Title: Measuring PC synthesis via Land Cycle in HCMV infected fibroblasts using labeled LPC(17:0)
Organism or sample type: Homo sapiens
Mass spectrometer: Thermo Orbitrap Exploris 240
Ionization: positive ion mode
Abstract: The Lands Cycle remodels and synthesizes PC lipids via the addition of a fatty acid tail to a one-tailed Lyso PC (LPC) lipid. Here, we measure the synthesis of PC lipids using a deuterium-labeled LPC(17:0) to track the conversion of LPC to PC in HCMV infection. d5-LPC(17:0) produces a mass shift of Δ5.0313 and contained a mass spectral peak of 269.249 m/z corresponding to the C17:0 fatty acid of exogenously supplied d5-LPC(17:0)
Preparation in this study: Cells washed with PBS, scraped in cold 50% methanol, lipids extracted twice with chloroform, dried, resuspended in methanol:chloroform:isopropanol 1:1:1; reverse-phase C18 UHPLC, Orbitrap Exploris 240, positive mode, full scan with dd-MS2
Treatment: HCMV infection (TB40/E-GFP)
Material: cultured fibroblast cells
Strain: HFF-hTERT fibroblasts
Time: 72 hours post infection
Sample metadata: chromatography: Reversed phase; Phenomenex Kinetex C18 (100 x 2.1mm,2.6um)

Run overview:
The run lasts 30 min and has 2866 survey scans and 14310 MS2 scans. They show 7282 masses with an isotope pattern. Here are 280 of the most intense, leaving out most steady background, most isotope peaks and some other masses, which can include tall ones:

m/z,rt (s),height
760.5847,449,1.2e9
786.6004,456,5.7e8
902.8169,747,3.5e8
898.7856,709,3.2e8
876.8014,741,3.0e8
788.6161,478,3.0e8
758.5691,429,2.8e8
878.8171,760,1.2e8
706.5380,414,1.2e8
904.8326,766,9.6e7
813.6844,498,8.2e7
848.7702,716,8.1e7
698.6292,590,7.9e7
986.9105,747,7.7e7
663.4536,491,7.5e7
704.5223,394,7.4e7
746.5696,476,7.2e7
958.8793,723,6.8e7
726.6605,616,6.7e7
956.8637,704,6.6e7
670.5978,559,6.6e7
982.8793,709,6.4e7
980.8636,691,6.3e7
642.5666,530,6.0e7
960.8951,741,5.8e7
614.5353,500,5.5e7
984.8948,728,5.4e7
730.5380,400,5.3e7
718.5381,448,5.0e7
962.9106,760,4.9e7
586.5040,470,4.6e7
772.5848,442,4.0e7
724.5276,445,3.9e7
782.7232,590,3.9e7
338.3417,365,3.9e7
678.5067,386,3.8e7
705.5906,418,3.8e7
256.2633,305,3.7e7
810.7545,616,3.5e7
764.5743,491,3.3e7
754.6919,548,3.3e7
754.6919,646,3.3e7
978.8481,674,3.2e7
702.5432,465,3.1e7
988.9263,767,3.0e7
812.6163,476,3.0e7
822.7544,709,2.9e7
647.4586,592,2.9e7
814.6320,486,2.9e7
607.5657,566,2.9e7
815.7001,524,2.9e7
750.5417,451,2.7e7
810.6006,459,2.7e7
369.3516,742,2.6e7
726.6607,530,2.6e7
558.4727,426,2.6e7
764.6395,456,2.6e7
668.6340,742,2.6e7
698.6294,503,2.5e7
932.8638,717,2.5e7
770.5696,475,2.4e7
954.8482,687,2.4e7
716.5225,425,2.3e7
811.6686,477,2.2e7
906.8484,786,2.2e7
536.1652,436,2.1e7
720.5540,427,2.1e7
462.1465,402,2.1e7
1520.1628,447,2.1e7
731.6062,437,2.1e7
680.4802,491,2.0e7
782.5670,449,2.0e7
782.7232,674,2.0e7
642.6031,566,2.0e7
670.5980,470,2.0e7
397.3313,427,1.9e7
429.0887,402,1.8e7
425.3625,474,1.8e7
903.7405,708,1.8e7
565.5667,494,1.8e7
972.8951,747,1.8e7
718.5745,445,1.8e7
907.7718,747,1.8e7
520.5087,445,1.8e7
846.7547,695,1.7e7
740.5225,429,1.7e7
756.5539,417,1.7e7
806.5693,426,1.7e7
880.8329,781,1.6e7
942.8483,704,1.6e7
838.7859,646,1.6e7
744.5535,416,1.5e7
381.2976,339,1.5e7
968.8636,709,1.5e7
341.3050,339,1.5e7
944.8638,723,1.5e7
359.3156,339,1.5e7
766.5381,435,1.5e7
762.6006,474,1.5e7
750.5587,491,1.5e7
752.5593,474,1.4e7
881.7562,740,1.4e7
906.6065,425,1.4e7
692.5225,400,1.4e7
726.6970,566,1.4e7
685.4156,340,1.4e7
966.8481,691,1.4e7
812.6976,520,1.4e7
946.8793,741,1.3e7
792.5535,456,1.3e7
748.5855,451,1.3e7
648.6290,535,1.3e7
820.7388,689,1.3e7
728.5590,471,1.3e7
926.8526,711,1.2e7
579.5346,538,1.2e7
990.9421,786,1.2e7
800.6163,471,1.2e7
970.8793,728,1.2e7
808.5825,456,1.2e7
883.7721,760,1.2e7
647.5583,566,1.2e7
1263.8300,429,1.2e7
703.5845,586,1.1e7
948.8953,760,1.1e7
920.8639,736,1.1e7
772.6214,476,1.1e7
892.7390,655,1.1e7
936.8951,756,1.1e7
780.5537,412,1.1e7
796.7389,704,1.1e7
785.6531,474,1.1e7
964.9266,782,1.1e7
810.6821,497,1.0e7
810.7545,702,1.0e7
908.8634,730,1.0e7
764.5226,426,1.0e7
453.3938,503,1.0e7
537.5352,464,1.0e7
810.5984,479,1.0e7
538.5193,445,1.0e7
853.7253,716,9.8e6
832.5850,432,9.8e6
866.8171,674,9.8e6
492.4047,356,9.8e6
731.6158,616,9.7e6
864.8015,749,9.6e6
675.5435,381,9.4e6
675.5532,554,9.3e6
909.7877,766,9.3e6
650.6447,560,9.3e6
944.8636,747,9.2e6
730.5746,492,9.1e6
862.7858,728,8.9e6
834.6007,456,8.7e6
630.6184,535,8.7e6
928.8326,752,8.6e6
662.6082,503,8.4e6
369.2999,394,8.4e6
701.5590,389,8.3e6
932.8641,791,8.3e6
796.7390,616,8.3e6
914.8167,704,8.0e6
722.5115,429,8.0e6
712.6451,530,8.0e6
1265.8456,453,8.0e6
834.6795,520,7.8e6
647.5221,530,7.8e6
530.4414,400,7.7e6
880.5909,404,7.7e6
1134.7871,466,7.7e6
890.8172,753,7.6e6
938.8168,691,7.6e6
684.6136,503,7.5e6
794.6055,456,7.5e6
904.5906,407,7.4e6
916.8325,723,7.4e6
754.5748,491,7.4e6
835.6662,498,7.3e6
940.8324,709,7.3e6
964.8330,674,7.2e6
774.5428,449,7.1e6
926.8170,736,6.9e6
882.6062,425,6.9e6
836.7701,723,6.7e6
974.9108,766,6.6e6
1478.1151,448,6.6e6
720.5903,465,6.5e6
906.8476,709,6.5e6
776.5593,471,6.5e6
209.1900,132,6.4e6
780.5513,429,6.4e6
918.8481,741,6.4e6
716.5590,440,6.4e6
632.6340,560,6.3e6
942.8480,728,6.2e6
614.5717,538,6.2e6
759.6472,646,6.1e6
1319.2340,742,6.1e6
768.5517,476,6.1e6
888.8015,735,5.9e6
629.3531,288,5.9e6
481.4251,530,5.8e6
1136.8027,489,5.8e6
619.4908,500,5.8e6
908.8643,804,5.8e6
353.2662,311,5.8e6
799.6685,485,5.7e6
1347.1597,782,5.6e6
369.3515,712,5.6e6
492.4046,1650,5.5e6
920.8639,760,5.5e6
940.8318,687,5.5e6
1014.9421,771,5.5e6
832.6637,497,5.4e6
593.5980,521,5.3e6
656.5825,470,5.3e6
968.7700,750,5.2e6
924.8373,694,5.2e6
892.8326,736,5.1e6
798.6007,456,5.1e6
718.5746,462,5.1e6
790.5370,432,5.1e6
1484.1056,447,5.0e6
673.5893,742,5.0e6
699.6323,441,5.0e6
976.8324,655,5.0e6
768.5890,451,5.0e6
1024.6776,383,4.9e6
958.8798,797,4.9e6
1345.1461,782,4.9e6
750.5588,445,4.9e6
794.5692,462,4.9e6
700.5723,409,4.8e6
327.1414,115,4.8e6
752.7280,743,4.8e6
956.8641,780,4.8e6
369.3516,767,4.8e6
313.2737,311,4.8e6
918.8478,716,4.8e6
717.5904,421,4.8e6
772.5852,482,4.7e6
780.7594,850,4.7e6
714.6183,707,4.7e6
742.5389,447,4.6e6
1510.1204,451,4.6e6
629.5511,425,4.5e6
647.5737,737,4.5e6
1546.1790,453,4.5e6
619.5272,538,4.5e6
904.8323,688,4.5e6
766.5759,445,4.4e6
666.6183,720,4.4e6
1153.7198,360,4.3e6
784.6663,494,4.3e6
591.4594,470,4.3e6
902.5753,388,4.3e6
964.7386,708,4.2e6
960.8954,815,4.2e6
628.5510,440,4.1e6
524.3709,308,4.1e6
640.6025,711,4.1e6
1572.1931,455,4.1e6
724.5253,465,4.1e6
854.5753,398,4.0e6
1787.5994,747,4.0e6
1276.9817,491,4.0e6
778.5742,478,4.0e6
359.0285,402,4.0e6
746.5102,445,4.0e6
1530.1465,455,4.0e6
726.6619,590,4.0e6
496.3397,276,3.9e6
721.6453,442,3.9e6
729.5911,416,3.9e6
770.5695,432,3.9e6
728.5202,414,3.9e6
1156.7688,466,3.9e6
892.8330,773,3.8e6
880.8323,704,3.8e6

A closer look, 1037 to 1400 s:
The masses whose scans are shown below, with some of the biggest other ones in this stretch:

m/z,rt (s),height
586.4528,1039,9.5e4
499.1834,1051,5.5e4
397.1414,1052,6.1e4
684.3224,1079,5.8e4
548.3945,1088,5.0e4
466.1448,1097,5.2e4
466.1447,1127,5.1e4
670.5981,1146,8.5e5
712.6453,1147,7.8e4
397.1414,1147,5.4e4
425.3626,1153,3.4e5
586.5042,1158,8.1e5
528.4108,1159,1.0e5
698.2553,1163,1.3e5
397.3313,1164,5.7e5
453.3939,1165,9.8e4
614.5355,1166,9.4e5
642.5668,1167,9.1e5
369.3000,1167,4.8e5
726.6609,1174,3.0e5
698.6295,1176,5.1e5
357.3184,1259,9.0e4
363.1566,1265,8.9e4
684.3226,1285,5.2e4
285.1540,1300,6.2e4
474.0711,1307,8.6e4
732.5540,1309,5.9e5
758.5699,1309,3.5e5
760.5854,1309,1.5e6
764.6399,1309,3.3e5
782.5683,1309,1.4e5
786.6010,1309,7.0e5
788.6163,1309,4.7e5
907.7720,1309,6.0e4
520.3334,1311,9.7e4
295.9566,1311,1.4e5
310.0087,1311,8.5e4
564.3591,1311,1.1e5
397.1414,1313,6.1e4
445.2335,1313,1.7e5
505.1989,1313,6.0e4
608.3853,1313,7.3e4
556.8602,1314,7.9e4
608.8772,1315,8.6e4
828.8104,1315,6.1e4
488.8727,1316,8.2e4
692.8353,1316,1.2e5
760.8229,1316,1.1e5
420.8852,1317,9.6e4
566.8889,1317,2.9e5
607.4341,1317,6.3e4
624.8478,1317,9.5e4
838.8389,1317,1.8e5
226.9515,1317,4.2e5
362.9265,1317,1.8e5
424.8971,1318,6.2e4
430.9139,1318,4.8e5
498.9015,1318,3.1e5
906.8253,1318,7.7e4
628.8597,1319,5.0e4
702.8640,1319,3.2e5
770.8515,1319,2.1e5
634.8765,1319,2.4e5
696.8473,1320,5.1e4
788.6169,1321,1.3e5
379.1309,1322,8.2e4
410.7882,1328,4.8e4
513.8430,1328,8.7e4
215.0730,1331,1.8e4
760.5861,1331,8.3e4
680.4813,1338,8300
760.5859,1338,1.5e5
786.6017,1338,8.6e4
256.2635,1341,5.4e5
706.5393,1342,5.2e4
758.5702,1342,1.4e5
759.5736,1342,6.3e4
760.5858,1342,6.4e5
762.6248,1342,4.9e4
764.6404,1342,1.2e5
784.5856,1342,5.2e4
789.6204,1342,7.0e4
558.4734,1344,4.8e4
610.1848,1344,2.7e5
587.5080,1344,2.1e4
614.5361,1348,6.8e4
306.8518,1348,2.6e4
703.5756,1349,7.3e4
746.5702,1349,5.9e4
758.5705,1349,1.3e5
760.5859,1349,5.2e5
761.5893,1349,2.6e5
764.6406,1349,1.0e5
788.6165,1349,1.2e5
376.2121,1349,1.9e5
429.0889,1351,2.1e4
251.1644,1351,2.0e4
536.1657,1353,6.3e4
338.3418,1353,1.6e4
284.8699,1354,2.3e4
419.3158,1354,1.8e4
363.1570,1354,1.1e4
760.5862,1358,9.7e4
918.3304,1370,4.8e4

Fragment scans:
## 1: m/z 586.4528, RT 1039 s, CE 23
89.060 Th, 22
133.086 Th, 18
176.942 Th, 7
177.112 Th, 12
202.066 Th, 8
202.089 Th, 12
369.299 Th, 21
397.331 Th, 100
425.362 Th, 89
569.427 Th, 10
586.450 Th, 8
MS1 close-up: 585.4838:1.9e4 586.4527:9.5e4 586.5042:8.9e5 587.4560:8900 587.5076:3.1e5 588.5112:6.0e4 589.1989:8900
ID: Ion formula probably C29H64NO10+. Confidence 0.81. The spectrum may be mixed.
Annotated peaks: 89.060 = C4H9O2+; 133.086 = C6H13O3+; 177.112 = C8H17O4+; 425.362 = C26H49O4+; 569.427 = C29H61O10+ loss of NH3; 586.450 = C29H64NO10+ (precursor)

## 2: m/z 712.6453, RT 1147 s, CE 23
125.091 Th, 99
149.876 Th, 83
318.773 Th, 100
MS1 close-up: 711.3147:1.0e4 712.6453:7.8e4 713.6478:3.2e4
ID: Ion formula probably C43H86NO6+. A better scan would help confirm this. Some main peaks are unassigned, so the spectrum may be mixed.

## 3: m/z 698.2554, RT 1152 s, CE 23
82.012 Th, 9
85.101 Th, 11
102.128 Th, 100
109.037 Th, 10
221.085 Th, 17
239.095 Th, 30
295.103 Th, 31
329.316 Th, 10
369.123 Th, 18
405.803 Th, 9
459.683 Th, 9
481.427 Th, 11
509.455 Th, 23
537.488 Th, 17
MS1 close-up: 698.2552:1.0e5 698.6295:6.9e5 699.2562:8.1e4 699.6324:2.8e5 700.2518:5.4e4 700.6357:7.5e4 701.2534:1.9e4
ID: No confident match or formula. The spectrum may be mixed.

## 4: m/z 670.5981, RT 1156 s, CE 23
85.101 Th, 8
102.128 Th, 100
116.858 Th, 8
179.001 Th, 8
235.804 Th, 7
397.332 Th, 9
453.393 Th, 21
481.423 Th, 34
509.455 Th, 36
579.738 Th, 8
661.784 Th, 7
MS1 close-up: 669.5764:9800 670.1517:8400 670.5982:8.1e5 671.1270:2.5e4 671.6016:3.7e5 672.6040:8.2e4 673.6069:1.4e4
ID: The ion is C40H80NO6+. Confidence 0.99.
Annotated peaks: 85.101 = C6H13+; 397.332 = C24H45O4+; 453.393 = C28H53O4+; 509.455 = C32H61O4+

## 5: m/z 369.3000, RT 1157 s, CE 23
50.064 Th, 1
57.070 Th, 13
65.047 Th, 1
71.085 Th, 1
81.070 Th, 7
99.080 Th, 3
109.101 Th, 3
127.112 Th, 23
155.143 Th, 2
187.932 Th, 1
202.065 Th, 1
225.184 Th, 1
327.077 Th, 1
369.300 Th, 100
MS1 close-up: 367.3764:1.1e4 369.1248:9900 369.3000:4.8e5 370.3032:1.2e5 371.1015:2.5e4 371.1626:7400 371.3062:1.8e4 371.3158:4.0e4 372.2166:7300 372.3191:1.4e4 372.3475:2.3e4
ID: The ion is C22H41O4+. Confidence 1.00. Class: Fatty Acyls.
Annotated peaks: 57.070 = C4H9+; 71.085 = C5H11+; 81.070 = C6H9+; 99.080 = C6H11O+; 109.101 = C8H13+; 127.112 = C8H15O+; 155.143 = C10H19O+; 225.184 = C14H25O2+; 369.300 = C22H41O4+ (precursor)

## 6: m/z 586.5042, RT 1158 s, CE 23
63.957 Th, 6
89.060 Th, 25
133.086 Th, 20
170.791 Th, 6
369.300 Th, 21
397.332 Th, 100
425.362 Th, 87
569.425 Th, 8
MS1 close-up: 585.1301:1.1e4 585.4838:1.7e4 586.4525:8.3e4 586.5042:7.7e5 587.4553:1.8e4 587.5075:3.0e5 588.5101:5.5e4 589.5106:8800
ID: Ion formula probably C34H68NO6+.
Annotated peaks: 369.300 = C22H41O4+; 397.332 = C24H45O4+; 425.362 = C26H49O4+

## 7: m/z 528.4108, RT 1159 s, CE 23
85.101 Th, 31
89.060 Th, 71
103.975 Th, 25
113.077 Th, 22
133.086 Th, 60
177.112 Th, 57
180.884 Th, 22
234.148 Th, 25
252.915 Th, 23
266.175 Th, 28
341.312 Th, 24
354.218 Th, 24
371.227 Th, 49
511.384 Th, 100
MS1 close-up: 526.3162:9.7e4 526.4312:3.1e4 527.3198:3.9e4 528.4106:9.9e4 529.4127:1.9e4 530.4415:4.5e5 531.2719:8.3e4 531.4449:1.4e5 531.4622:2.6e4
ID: The ion is C26H58NO9+. Confidence 1.00. Class: Organooxygen compounds.
Annotated peaks: 85.101 = C6H13+; 89.060 = C4H9O2+; 133.086 = C6H13O3+; 177.112 = C8H17O4+; 234.148 = C14H20NO2+; 266.175 = C15H24NO3+; 371.227 = C16H35O9+; 511.384 = C26H55O9+ loss of NH3

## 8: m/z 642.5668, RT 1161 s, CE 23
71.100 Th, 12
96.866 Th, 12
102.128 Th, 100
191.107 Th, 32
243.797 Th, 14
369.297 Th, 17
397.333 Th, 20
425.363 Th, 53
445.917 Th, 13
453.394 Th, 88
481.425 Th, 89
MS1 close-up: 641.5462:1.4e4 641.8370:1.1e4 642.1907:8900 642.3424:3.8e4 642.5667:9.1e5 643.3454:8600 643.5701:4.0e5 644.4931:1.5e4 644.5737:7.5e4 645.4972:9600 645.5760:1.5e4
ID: The ion is C38H76NO6+. Confidence 1.00. Class: Glycerolipids.
Annotated peaks: 191.107 = C12H15O2+; 425.363 = C26H49O4+; 453.394 = C28H53O4+; 481.425 = C30H57O4+

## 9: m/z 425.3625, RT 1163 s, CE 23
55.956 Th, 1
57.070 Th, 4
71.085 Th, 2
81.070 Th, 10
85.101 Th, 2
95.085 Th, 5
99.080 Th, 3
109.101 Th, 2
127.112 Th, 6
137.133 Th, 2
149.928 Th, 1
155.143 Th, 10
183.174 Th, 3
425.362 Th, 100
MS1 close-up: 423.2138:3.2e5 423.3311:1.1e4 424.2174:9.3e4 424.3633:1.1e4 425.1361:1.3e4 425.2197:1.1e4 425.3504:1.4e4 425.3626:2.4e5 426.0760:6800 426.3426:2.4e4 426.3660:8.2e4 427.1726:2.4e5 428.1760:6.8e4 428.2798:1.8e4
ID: The ion is C26H49O4+. May be an in-source fragment. Confidence 1.00.
Annotated peaks: 57.070 = C4H9+; 71.085 = C5H11+; 81.070 = C6H9+; 85.101 = C6H13+; 95.085 = C7H11+; 99.080 = C6H11O+; 109.101 = C8H13+; 127.112 = C8H15O+; 137.133 = C10H17+; 155.143 = C10H19O+; 183.174 = C12H23O+; 425.362 = C26H49O4+ (precursor)

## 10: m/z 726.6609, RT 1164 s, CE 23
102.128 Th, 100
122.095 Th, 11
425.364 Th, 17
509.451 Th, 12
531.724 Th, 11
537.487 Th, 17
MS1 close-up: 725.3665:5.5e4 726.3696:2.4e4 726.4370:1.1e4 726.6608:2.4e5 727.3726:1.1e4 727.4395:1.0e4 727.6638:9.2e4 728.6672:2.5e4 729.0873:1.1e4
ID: The ion is C44H88NO6+. Confidence 0.99.
Annotated peaks: 425.364 = C26H49O4+; 537.487 = C34H65O4+

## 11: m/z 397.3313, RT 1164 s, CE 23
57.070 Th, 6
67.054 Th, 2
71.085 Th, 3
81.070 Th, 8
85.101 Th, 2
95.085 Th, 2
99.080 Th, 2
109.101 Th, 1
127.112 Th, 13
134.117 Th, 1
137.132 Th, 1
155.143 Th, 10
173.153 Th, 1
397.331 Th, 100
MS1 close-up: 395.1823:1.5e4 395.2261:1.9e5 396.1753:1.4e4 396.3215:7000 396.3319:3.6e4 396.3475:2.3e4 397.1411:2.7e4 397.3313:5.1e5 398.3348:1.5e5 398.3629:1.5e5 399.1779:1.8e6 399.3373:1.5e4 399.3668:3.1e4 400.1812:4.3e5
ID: The ion is C24H45O4+. Confidence 0.99. Class: Fatty Acyls. May be an in-source fragment.
Annotated peaks: 57.070 = C4H9+; 67.054 = C5H7+; 71.085 = C5H11+; 81.070 = C6H9+; 85.101 = C6H13+; 95.085 = C7H11+; 99.080 = C6H11O+; 109.101 = C8H13+; 127.112 = C8H15O+; 137.132 = C10H17+; 155.143 = C10H19O+; 173.153 = C10H21O2+; 397.331 = C24H45O4+ (precursor)

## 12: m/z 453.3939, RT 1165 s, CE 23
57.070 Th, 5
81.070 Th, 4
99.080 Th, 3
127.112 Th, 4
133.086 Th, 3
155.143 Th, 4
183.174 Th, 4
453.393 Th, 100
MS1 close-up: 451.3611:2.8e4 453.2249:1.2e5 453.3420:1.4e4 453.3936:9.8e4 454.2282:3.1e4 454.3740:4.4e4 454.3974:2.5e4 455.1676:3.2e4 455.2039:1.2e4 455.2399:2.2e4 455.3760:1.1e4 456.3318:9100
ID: The ion is C28H53O4+. May be an in-source fragment. Confidence 0.96.
Annotated peaks: 57.070 = C4H9+; 81.070 = C6H9+; 99.080 = C6H11O+; 127.112 = C8H15O+; 155.143 = C10H19O+; 183.174 = C12H23O+; 453.393 = C28H53O4+ (precursor)

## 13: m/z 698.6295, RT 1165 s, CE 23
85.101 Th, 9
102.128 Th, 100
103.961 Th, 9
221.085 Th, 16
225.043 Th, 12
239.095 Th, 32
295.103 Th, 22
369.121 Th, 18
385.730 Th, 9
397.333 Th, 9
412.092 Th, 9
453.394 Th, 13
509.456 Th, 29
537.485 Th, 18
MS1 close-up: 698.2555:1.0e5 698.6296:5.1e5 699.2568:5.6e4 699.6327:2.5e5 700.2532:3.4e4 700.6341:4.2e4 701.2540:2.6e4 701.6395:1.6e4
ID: The ion is C42H84NO6+. Confidence 0.99.
Annotated peaks: 85.101 = C6H13+; 453.394 = C28H53O4+; 509.456 = C32H61O4+

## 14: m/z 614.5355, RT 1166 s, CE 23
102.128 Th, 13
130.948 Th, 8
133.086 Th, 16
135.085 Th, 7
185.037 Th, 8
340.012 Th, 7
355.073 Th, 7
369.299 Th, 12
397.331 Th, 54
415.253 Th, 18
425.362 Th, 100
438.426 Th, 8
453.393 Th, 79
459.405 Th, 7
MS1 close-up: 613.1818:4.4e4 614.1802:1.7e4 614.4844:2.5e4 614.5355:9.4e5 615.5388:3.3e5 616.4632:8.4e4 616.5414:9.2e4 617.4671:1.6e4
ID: The ion is C36H72NO6+. Confidence 1.00.
Annotated peaks: 369.299 = C22H41O4+; 397.331 = C24H45O4+; 425.362 = C26H49O4+; 453.393 = C28H53O4+; 459.405 = C27H55O5+

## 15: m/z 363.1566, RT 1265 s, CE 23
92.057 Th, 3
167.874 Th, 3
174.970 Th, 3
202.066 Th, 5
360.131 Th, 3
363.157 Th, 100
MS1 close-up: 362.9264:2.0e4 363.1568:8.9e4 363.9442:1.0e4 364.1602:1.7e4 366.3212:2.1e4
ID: Ion formula probably C21H24NaO4+. This ion alone may not settle the call.

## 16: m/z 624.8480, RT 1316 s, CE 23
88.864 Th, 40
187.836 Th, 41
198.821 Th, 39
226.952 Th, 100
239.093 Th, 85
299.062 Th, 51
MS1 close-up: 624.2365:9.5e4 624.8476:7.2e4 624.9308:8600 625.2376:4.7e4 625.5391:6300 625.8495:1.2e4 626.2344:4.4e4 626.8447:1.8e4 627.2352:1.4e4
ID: Likely inorganic or metal-containing ion. Confidence 0.65. The spectrum may be mixed.

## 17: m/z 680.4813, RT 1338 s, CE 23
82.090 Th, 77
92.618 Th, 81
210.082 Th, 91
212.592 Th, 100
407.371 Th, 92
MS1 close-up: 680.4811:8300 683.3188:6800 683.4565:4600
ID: Ion formula probably C42H67NO4P+. This ion alone may not settle the call. Some main peaks are unassigned, so the spectrum may be mixed.

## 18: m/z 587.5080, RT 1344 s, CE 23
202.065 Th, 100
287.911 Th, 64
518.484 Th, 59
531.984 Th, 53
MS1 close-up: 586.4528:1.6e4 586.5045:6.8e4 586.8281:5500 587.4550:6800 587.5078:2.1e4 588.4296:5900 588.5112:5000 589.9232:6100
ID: Ion formula probably C34H68NO6+. The selected precursor is its M+1 isotope peak.

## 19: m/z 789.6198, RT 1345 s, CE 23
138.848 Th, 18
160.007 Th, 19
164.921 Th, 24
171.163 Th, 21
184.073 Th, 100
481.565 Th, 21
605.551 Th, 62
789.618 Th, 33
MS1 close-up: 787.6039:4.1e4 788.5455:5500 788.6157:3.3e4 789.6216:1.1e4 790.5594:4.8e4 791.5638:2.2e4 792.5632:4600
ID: Probably PC 36:1, C44H86NO8P, as [M+H]+. The selected precursor is its M+1 isotope peak. Confidence 0.81.

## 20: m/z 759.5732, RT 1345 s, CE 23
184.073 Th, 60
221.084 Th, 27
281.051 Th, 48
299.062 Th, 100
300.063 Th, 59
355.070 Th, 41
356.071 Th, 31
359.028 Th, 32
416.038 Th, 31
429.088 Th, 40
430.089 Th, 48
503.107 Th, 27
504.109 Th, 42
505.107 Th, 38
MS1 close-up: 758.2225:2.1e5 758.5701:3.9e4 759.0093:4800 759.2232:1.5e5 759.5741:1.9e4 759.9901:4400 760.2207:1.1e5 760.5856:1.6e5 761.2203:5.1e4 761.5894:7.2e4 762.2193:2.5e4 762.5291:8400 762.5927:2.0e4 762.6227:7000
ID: No confident match or formula. The spectrum may be mixed.

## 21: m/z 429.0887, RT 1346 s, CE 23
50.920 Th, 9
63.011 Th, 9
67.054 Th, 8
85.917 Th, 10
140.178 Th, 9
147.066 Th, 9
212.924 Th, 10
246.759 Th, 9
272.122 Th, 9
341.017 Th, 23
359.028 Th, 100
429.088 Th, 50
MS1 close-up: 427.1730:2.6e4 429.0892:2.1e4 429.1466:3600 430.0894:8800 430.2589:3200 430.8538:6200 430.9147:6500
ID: Likely siloxane background ion. A better scan would help confirm this. Confidence 0.93.

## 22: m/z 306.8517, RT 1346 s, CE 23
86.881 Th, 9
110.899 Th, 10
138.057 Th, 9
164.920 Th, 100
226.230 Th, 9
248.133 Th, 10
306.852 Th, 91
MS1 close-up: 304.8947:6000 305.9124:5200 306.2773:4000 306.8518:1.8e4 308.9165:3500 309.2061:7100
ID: Likely inorganic or metal-containing ion. Confidence 0.65.

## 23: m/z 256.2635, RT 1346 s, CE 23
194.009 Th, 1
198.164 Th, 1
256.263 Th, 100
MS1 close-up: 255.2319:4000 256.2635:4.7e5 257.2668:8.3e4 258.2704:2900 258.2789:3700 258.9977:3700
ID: Ion formula probably C16H34NO+. This ion alone may not settle the call.

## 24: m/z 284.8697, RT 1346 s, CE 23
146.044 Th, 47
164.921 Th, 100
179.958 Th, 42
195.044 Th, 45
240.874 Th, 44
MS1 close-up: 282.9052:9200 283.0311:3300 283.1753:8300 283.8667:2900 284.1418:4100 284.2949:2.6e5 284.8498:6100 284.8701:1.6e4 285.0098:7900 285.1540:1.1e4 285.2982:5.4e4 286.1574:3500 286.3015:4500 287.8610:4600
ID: Likely inorganic or metal-containing ion. Confidence 0.65. The spectrum may be mixed.

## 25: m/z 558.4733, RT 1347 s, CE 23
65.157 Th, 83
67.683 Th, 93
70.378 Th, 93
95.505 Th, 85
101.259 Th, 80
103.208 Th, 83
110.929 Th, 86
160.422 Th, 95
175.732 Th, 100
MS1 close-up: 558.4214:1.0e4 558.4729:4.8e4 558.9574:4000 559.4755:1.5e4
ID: Ion formula probably C32H64NO6+. A better scan would help confirm this. Some main peaks are unassigned, so the spectrum may be mixed.

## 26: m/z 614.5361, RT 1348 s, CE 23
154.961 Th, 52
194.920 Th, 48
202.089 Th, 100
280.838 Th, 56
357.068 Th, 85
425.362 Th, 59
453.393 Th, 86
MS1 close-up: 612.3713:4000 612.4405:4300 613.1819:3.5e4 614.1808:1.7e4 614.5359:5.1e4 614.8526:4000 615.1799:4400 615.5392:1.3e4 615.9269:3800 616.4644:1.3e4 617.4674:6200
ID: Ion formula probably C36H72NO6+. The call may need more than this one scan. Some main peaks are unassigned, so the spectrum may be mixed.

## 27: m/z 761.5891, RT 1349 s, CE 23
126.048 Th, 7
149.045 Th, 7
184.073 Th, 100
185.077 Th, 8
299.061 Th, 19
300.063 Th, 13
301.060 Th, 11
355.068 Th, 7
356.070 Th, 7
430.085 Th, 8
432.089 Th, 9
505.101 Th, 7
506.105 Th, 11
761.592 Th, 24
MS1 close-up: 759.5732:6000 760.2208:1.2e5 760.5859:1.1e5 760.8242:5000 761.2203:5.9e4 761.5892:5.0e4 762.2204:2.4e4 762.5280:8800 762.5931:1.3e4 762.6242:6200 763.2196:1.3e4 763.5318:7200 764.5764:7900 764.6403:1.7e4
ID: Lipid PC 34:1 (C42H82NO8P, [M+H]+); chains and positions are not fixed. The selected precursor is its M+1 isotope peak. Confidence 0.90. The spectrum may be mixed.

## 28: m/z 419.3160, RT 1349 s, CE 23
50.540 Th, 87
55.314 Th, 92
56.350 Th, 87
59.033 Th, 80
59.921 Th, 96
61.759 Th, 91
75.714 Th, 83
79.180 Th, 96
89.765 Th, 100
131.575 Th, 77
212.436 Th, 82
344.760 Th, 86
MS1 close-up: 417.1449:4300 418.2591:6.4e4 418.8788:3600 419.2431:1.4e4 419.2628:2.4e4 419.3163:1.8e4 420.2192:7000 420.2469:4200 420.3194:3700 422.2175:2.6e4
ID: Ion formula probably C26H43O4+. A better scan would help confirm this. Some main peaks are unassigned, so the spectrum may be mixed. The spectrum may be mixed.

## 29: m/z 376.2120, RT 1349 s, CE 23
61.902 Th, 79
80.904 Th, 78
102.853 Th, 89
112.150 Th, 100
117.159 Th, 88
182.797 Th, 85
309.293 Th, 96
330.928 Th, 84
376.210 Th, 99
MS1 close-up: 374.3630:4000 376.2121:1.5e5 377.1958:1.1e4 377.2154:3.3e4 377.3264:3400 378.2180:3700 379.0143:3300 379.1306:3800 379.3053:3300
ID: Ion formula probably C21H30NO5+. This ion alone may not settle the call. Some main peaks are unassigned, so the spectrum may be mixed.

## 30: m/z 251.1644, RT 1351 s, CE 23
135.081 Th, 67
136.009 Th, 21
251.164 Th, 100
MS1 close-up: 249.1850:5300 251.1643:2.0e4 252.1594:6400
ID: The ion is C15H23O3+. A better scan would help confirm this. Confidence 0.96.
Annotated peaks: 135.081 = C9H11O+; 251.164 = C15H23O3+ (precursor)

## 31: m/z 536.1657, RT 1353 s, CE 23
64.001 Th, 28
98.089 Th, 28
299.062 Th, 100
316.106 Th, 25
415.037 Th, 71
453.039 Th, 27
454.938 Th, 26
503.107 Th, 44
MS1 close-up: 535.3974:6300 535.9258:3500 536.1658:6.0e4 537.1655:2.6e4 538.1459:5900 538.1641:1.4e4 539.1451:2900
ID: Likely siloxane background ion. A better scan would help confirm this. Confidence 0.93.

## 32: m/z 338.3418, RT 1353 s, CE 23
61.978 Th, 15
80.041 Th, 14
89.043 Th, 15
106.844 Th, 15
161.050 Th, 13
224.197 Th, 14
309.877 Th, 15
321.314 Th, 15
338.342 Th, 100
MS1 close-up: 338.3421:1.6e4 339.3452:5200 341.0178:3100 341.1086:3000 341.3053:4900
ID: The ion is C22H44NO+. A better scan would help confirm this.

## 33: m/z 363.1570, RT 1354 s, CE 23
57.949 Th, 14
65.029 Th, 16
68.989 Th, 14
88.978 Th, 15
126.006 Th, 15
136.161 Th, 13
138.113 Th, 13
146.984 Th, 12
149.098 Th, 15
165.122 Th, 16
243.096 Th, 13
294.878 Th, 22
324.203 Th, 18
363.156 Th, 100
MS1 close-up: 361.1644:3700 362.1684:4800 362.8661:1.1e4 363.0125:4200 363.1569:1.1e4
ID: Ion formula probably C21H24NaO4+. This ion alone may not settle the call. Some main peaks are unassigned, so the spectrum may be mixed. The spectrum may be mixed.

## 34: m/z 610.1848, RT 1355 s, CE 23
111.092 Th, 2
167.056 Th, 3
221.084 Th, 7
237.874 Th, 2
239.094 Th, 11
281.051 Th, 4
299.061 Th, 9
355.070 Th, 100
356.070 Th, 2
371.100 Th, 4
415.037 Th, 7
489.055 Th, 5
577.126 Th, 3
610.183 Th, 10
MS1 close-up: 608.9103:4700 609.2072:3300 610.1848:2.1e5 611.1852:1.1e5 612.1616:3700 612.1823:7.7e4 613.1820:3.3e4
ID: Likely siloxane background ion. Confidence 0.95.

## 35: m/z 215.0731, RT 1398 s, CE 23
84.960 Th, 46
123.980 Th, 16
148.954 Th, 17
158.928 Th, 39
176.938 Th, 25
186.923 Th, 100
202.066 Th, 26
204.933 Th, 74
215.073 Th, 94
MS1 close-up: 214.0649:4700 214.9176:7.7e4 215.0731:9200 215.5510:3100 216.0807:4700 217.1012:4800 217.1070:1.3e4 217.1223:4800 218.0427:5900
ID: Likely inorganic or metal-containing ion. Confidence 0.80. The spectrum may be mixed.

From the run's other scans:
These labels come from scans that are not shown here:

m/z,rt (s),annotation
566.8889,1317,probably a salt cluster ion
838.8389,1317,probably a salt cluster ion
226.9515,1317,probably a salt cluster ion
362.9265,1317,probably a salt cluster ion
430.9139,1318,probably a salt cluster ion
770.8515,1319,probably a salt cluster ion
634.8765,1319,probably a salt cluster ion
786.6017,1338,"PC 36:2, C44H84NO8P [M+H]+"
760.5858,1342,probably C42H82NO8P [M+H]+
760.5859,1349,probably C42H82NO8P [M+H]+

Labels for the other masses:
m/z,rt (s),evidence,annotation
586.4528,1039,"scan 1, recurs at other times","tentatively C29H64NO10+ (the spectrum may be mixed) (perhaps background, or a peak's tail)"
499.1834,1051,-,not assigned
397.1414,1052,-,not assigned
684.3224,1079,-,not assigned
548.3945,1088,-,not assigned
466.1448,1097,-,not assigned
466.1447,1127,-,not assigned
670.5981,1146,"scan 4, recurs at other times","C40H80NO6+ (perhaps background, or a peak's tail)"
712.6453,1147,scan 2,tentatively C43H86NO6+ (the spectrum may be mixed)
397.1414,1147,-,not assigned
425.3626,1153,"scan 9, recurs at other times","C26H49O4+ (perhaps background, or a peak's tail)"
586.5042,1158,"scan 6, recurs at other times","tentatively C34H68NO6+ (perhaps background, or a peak's tail)"
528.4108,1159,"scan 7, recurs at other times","C26H58NO9+ (perhaps background, or a peak's tail)"
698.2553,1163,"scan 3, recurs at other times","not assigned (perhaps background, or a peak's tail)"
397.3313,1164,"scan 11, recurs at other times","C24H45O4+ (perhaps background, or a peak's tail)"
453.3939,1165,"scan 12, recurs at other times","C28H53O4+ (perhaps background, or a peak's tail)"
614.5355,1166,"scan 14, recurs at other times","C36H72NO6+ (perhaps background, or a peak's tail)"
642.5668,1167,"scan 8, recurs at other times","C38H76NO6+ (perhaps background, or a peak's tail)"
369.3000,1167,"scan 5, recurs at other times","C22H41O4+ (perhaps background, or a peak's tail)"
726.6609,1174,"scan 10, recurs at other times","C44H88NO6+ (perhaps background, or a peak's tail)"
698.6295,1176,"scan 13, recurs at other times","C42H84NO6+ (perhaps background, or a peak's tail)"
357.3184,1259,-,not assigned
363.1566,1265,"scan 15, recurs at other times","tentatively C21H24NaO4+ (perhaps background, or a peak's tail)"
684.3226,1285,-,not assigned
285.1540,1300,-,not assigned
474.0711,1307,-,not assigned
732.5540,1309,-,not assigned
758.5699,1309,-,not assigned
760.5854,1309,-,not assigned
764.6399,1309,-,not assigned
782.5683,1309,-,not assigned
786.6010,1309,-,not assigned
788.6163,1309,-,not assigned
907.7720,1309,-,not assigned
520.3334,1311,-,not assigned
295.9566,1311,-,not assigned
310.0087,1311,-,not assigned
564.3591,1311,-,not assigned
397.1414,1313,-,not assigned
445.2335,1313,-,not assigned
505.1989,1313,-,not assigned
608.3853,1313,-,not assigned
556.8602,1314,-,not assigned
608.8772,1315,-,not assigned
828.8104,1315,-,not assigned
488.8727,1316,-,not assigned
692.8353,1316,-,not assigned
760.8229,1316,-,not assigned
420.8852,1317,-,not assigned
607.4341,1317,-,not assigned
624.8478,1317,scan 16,probably an inorganic or metal-containing ion
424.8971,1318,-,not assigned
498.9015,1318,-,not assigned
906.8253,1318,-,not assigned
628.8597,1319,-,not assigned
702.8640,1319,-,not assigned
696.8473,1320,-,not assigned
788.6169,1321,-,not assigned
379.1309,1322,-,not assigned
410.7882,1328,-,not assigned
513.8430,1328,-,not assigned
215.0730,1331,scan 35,probably an inorganic or metal-containing ion
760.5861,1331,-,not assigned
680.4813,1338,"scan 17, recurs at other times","tentatively C42H67NO4P+ (the spectrum may be mixed) (perhaps background, or a peak's tail)"
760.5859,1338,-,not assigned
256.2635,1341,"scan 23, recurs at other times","tentatively C16H34NO+ (perhaps background, or a peak's tail)"
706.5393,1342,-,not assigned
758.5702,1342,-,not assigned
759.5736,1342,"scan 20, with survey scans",probably an isotope peak of 758.5702
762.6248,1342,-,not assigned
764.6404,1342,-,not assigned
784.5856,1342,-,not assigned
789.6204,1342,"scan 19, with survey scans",probably an isotope peak of 788.6169
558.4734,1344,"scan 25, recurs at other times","tentatively C32H64NO6+ (the spectrum may be mixed) (perhaps background, or a peak's tail)"
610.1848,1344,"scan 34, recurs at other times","probably a siloxane background ion (perhaps background, or a peak's tail)"
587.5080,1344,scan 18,perhaps an isotope peak of C34H68NO6+
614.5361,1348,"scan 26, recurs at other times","tentatively C36H72NO6+ (the spectrum may be mixed) (perhaps background, or a peak's tail)"
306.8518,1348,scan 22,probably an inorganic or metal-containing ion
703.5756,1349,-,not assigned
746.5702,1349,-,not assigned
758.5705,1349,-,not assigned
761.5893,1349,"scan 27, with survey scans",probably an isotope peak of 760.5859
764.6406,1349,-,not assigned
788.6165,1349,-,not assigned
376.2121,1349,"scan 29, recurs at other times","tentatively C21H30NO5+ (the spectrum may be mixed) (perhaps background, or a peak's tail)"
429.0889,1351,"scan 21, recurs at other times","probably a siloxane background ion (perhaps background, or a peak's tail)"
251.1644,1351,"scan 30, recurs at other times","probably C15H23O3+ (perhaps background, or a peak's tail)"
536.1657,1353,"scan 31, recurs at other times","probably a siloxane background ion (perhaps background, or a peak's tail)"
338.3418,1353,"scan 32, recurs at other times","probably C22H44NO+ (perhaps background, or a peak's tail)"
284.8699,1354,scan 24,probably an inorganic or metal-containing ion
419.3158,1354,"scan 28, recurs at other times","tentatively C26H43O4+ (the spectrum may be mixed) (perhaps background, or a peak's tail)"
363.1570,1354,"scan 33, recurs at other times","tentatively C21H24NaO4+ (the spectrum may be mixed) (perhaps background, or a peak's tail)"
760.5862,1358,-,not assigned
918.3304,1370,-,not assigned